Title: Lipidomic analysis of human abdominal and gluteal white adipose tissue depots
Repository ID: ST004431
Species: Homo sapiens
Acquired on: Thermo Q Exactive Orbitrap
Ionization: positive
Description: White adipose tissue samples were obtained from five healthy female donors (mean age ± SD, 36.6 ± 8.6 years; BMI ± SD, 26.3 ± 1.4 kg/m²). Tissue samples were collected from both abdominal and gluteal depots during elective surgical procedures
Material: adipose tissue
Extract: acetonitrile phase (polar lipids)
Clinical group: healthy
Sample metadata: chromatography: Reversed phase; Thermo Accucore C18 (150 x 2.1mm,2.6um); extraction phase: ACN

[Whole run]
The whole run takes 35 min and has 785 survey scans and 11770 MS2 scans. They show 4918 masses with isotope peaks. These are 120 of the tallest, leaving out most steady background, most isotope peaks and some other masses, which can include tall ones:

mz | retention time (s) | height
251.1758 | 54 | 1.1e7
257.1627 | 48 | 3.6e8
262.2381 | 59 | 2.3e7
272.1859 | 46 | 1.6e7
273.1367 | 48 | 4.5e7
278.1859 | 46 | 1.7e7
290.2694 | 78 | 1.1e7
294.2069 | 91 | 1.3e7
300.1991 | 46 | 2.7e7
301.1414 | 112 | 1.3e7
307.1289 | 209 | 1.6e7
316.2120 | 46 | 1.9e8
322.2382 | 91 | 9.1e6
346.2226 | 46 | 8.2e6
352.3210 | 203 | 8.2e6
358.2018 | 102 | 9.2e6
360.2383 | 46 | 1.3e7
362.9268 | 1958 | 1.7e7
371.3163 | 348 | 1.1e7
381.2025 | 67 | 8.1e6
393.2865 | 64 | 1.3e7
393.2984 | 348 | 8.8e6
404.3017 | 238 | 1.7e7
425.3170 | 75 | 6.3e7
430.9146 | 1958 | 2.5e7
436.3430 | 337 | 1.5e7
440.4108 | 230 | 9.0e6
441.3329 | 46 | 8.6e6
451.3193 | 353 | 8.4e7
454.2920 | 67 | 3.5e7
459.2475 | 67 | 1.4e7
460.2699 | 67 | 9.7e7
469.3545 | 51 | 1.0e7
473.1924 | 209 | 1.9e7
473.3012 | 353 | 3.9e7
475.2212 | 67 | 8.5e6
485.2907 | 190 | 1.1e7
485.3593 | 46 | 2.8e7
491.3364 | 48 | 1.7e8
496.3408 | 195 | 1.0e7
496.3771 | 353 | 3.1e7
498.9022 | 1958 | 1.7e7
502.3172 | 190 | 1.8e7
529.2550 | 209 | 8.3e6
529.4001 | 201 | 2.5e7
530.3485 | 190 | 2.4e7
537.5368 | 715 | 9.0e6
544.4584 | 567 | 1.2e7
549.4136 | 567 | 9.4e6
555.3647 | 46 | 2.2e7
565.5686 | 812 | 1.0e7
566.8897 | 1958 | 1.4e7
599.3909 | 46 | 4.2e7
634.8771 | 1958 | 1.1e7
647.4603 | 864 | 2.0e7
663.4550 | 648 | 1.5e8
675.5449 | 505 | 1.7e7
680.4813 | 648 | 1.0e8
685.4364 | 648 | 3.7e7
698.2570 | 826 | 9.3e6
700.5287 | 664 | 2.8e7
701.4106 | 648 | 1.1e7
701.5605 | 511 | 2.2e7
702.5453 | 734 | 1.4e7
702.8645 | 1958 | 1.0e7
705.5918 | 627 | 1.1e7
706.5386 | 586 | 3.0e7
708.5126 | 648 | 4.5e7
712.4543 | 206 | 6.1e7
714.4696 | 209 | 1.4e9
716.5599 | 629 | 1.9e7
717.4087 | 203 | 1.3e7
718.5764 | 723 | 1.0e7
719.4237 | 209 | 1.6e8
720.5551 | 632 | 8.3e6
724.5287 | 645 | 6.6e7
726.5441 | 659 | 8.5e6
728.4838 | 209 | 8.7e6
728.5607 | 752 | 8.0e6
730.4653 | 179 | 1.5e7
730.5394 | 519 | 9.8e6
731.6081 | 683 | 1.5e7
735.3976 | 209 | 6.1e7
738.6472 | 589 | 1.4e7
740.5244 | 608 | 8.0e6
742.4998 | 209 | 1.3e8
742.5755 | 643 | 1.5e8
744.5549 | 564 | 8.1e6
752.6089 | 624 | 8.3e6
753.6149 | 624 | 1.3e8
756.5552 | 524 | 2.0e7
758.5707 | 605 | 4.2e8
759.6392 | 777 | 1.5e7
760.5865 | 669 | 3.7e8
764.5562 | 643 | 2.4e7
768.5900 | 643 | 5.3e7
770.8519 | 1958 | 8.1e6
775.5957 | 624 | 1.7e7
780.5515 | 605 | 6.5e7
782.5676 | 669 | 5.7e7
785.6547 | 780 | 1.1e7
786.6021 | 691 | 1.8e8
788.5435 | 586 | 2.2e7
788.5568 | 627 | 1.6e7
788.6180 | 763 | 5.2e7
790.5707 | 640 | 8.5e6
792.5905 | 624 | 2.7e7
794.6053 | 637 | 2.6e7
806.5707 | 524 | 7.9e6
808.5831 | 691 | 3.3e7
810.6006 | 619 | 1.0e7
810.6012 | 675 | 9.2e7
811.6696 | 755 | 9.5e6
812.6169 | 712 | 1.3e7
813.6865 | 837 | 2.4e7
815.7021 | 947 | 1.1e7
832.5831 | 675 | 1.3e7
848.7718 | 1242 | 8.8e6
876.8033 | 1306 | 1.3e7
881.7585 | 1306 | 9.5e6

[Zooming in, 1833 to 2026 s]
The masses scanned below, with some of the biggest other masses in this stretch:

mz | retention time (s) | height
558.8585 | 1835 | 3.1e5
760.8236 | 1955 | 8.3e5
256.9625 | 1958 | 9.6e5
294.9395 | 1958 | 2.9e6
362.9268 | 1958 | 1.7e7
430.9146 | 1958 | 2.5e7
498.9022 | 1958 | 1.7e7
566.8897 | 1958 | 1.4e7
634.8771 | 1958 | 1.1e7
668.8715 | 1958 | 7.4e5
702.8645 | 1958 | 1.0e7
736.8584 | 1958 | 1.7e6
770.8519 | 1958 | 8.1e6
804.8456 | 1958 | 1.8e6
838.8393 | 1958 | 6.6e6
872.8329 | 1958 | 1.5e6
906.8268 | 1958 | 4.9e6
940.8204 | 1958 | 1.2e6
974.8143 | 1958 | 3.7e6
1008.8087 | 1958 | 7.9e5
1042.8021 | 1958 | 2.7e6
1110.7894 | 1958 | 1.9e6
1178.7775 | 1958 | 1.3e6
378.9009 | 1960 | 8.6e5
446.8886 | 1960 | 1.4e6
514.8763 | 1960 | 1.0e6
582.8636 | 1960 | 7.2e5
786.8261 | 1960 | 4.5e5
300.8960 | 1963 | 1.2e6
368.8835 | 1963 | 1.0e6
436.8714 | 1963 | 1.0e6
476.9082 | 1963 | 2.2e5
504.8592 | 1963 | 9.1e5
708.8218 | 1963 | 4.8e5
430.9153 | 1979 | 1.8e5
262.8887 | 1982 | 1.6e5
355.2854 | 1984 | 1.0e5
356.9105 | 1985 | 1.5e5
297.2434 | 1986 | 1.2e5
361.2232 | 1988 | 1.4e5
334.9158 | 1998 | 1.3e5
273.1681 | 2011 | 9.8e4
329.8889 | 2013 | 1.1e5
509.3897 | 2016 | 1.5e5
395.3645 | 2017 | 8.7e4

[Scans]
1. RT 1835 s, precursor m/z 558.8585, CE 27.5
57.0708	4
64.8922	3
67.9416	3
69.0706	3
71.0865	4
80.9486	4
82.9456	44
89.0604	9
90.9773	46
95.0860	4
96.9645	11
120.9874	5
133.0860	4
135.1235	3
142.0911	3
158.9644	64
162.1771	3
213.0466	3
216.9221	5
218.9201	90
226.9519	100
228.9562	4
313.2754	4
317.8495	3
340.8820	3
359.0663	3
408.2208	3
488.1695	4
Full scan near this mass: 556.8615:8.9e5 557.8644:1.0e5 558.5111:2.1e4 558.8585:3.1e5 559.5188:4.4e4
Likely inorganic or metal-containing ion. Confidence 0.80.

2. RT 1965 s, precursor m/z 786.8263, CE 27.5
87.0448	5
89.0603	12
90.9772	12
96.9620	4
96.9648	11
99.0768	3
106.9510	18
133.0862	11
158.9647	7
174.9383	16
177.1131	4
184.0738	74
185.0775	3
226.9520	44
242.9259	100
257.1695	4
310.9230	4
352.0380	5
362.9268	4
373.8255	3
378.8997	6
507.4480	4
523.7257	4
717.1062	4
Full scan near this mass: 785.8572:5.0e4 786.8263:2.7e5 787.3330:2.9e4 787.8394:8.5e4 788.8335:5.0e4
Low-mass fragments fit 133.0862 C6H13O3+, 89.0603 C4H9O2+, 87.0448 C4H7O2+.

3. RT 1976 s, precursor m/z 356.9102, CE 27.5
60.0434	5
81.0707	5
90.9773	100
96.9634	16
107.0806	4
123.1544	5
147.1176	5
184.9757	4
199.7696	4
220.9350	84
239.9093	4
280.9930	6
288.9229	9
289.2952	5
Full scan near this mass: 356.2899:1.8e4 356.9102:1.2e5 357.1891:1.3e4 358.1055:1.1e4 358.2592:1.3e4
Likely inorganic or metal-containing ion. A better scan would help confirm this. Confidence 0.78.

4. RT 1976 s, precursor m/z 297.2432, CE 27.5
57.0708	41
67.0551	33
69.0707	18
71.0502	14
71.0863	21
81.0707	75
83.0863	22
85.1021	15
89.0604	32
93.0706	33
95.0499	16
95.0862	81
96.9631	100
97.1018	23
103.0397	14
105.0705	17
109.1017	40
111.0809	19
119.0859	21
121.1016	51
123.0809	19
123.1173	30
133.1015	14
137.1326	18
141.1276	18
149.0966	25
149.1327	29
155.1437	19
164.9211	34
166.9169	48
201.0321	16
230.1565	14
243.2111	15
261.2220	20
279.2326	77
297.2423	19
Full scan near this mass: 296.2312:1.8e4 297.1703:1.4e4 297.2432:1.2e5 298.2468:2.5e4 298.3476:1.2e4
The ion is C18H33O3+. Confidence 1.00.
Fragment ions:
m/z 57.0708 C4H9+
m/z 67.0551 C5H7+
m/z 69.0707 C5H9+
m/z 71.0502 C4H7O+
m/z 71.0863 C5H11+
m/z 81.0707 C6H9+
m/z 83.0863 C6H11+
m/z 85.1021 C6H13+
m/z 93.0706 C7H9+
m/z 95.0499 C6H7O+
m/z 95.0862 C7H11+
m/z 97.1018 C7H13+
m/z 103.0397 C4H7O3+
m/z 105.0705 C8H9+
m/z 109.1017 C8H13+
m/z 111.0809 C7H11O+
m/z 119.0859 C9H11+
m/z 121.1016 C9H13+
m/z 123.0809 C8H11O+
m/z 123.1173 C9H15+
m/z 133.1015 C10H13+
m/z 137.1326 C10H17+
m/z 141.1276 C9H17O+
m/z 149.0966 C10H13O+
m/z 149.1327 C11H17+
m/z 155.1437 C10H19O+
m/z 243.2111 C18H27+ loss of 3 H2O
m/z 261.2220 C18H29O+ loss of 2 H2O
m/z 279.2326 C18H31O2+ loss of H2O
m/z 297.2423 C18H33O3+ (precursor)

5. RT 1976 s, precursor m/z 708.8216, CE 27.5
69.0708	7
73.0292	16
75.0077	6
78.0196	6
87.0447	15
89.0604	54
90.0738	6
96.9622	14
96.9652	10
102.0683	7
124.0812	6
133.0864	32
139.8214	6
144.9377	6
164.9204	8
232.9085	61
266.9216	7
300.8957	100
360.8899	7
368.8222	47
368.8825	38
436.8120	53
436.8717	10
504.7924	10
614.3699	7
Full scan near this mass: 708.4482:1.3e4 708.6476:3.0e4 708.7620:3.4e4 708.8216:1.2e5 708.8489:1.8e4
Low-mass fragments fit 133.0864 C6H13O3+, 89.0604 C4H9O2+, 87.0447 C4H7O2+, 75.0077 C2H3O3+.

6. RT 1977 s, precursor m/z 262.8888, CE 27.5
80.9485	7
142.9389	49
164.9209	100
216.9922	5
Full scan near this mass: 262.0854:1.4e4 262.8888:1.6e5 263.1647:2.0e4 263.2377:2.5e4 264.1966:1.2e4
Likely inorganic or metal-containing ion. Confidence 0.80.

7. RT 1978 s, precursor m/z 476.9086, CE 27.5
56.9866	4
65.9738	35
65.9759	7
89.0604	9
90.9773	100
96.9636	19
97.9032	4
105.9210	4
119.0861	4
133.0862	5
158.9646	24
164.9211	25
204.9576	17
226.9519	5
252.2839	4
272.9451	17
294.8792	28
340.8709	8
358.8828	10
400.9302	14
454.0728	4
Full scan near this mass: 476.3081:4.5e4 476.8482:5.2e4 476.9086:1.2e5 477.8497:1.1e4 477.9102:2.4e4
Likely inorganic or metal-containing ion. Confidence 0.80.

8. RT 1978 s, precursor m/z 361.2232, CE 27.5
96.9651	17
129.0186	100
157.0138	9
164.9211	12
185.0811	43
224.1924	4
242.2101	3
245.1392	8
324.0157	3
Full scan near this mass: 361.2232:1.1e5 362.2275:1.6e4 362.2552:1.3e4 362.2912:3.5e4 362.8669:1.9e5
Likely Tributyl citrate, CCCCOC(=O)CC(O)(CC(=O)OCCCC)C(=O)OCCCC (C18H32O7, [M+H]+). Confidence 0.81. Class: Carboxylic acids and derivatives.
Fragment ions:
m/z 129.0186 C5H5O4+
m/z 157.0138 C6H5O5+
m/z 185.0811 C9H13O4+
m/z 245.1392 C12H21O5+
Structure candidates for C18H32O7 [M+H]+, most likely first:
Tributyl citrate, CCCCOC(=O)CC(O)(CC(=O)OCCCC)C(=O)OCCCC 0.81
tris(2-methylpropyl) 2-hydroxypropane-1,2,3-tricarboxylate, CC(C)COC(=O)CC(O)(CC(=O)OCC(C)C)C(=O)OCC(C)C 0.05
not listed 0.14

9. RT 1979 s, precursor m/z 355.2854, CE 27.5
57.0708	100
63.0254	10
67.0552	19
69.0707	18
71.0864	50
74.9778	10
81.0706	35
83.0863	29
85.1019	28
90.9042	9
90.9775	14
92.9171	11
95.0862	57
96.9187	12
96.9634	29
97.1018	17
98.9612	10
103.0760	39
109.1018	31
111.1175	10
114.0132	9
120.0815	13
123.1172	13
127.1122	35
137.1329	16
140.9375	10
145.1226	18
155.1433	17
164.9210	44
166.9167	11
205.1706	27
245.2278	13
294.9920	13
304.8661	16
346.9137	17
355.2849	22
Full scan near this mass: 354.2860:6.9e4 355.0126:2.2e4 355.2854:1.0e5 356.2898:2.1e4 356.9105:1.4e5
Low-mass fragments fit 155.1433 C10H19O+, 145.1226 C8H17O2+, 137.1329 C10H17+, 127.1122 C8H15O+, 123.1172 C9H15+, 120.0815 C8H10N+, 111.1175 C8H15+, 109.1018 C8H13+, 103.0760 C5H11O2+, 97.1018 C7H13+, 95.0862 C7H11+, 85.1019 C6H13+, 83.0863 C6H11+, 81.0706 C6H9+.

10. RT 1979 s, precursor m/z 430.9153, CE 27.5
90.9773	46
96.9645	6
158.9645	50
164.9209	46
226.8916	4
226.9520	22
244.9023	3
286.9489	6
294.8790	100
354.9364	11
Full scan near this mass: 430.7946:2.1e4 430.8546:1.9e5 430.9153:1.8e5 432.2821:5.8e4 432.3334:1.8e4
Likely salt cluster ion. Confidence 0.80. The spectrum may be mixed.

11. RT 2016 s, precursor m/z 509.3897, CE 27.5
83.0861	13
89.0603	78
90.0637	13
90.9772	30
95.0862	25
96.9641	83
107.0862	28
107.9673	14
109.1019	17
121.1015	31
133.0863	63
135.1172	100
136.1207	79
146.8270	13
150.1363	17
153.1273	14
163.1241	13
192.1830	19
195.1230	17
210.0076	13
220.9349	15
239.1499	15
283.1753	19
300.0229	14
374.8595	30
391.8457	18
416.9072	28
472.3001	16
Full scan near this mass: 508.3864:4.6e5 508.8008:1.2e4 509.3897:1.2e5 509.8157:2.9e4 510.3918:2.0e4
Likely formula C26H50O8 ([M+NH4]+, ion C26H54NO8+). What was isolated is the M+1 isotope of that ion. Confidence 0.72.

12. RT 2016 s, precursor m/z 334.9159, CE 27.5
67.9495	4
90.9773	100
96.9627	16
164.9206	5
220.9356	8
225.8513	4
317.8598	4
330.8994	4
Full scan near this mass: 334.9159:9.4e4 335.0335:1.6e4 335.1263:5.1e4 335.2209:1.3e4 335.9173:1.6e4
Likely inorganic or metal-containing ion. Confidence 0.80. The spectrum may be mixed.

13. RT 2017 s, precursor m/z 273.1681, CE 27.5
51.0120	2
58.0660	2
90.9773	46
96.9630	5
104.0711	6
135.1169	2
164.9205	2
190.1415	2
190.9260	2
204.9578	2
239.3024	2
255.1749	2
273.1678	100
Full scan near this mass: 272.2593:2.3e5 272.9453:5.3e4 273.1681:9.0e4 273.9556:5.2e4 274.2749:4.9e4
The ion is C12H26NaO5+. Another ion of the same compound would help confirm this. The spectrum may be mixed.

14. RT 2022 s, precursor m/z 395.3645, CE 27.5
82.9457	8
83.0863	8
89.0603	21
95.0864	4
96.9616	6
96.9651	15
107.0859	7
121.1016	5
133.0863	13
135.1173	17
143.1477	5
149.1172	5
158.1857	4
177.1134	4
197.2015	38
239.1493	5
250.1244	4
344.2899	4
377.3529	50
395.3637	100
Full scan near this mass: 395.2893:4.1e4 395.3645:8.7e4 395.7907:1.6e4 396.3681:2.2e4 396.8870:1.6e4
Tentative composition C24H47N2O2+. Confidence 0.72. The spectrum may be mixed.
Fragment ions:
m/z 83.0863 C6H11+
m/z 95.0864 C7H11+
m/z 107.0859 C8H11+
m/z 121.1016 C9H13+
m/z 135.1173 C10H15+
m/z 197.2015 C12H25N2+
m/z 377.3529 C24H45N2O+ loss of H2O
m/z 395.3637 C24H47N2O2+ (precursor)

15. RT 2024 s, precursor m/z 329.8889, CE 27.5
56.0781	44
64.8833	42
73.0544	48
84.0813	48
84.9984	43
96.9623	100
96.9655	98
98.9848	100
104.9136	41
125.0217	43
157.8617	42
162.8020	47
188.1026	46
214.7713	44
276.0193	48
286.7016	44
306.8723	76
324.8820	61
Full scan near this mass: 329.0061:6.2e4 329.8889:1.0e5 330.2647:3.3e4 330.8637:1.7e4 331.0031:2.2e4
Likely inorganic or metal-containing ion. Confidence 0.65.

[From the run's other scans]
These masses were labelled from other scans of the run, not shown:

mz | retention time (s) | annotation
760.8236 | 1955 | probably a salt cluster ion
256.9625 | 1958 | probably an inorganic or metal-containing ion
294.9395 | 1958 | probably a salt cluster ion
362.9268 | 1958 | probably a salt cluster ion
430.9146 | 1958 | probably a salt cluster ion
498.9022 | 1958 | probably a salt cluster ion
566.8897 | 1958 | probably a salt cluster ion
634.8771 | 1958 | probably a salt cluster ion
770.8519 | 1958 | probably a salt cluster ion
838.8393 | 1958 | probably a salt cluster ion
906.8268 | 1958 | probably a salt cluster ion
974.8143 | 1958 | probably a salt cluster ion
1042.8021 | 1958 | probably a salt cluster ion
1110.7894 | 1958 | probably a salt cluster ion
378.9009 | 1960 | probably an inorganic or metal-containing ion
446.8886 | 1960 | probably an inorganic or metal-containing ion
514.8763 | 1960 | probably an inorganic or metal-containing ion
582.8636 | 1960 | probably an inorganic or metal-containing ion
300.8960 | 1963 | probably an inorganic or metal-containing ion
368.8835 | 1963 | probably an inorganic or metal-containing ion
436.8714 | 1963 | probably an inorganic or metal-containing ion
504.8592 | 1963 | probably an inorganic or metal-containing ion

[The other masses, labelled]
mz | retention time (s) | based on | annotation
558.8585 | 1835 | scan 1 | probably an inorganic or metal-containing ion
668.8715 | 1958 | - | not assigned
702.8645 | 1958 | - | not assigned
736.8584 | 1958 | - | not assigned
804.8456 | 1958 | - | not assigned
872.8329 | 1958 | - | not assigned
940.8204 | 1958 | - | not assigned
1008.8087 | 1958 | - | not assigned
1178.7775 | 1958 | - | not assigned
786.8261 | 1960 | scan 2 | not assigned
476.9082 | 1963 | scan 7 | probably an inorganic or metal-containing ion
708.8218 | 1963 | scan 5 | not assigned
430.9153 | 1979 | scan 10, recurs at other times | probably a salt cluster ion (perhaps background, or a peak's tail)
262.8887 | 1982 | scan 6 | probably an inorganic or metal-containing ion
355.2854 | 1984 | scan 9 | not assigned
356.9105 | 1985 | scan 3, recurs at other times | probably an inorganic or metal-containing ion (perhaps background, or a peak's tail)
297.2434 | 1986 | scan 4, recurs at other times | C18H33O3+ (perhaps background, or a peak's tail)
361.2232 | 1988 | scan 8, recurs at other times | likely Tributyl citrate, C18H32O7 [M+H]+, usually a lab contaminant (perhaps background, or a peak's tail)
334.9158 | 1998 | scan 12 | probably an inorganic or metal-containing ion
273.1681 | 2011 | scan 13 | probably C12H26NaO5+ (the spectrum may be mixed)
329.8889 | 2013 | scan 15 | probably an inorganic or metal-containing ion
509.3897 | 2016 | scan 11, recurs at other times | perhaps an isotope peak of C26H54NO8+ (perhaps background, or a peak's tail)
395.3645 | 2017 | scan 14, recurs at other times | tentatively C24H47N2O2+ (the spectrum may be mixed) (perhaps background, or a peak's tail)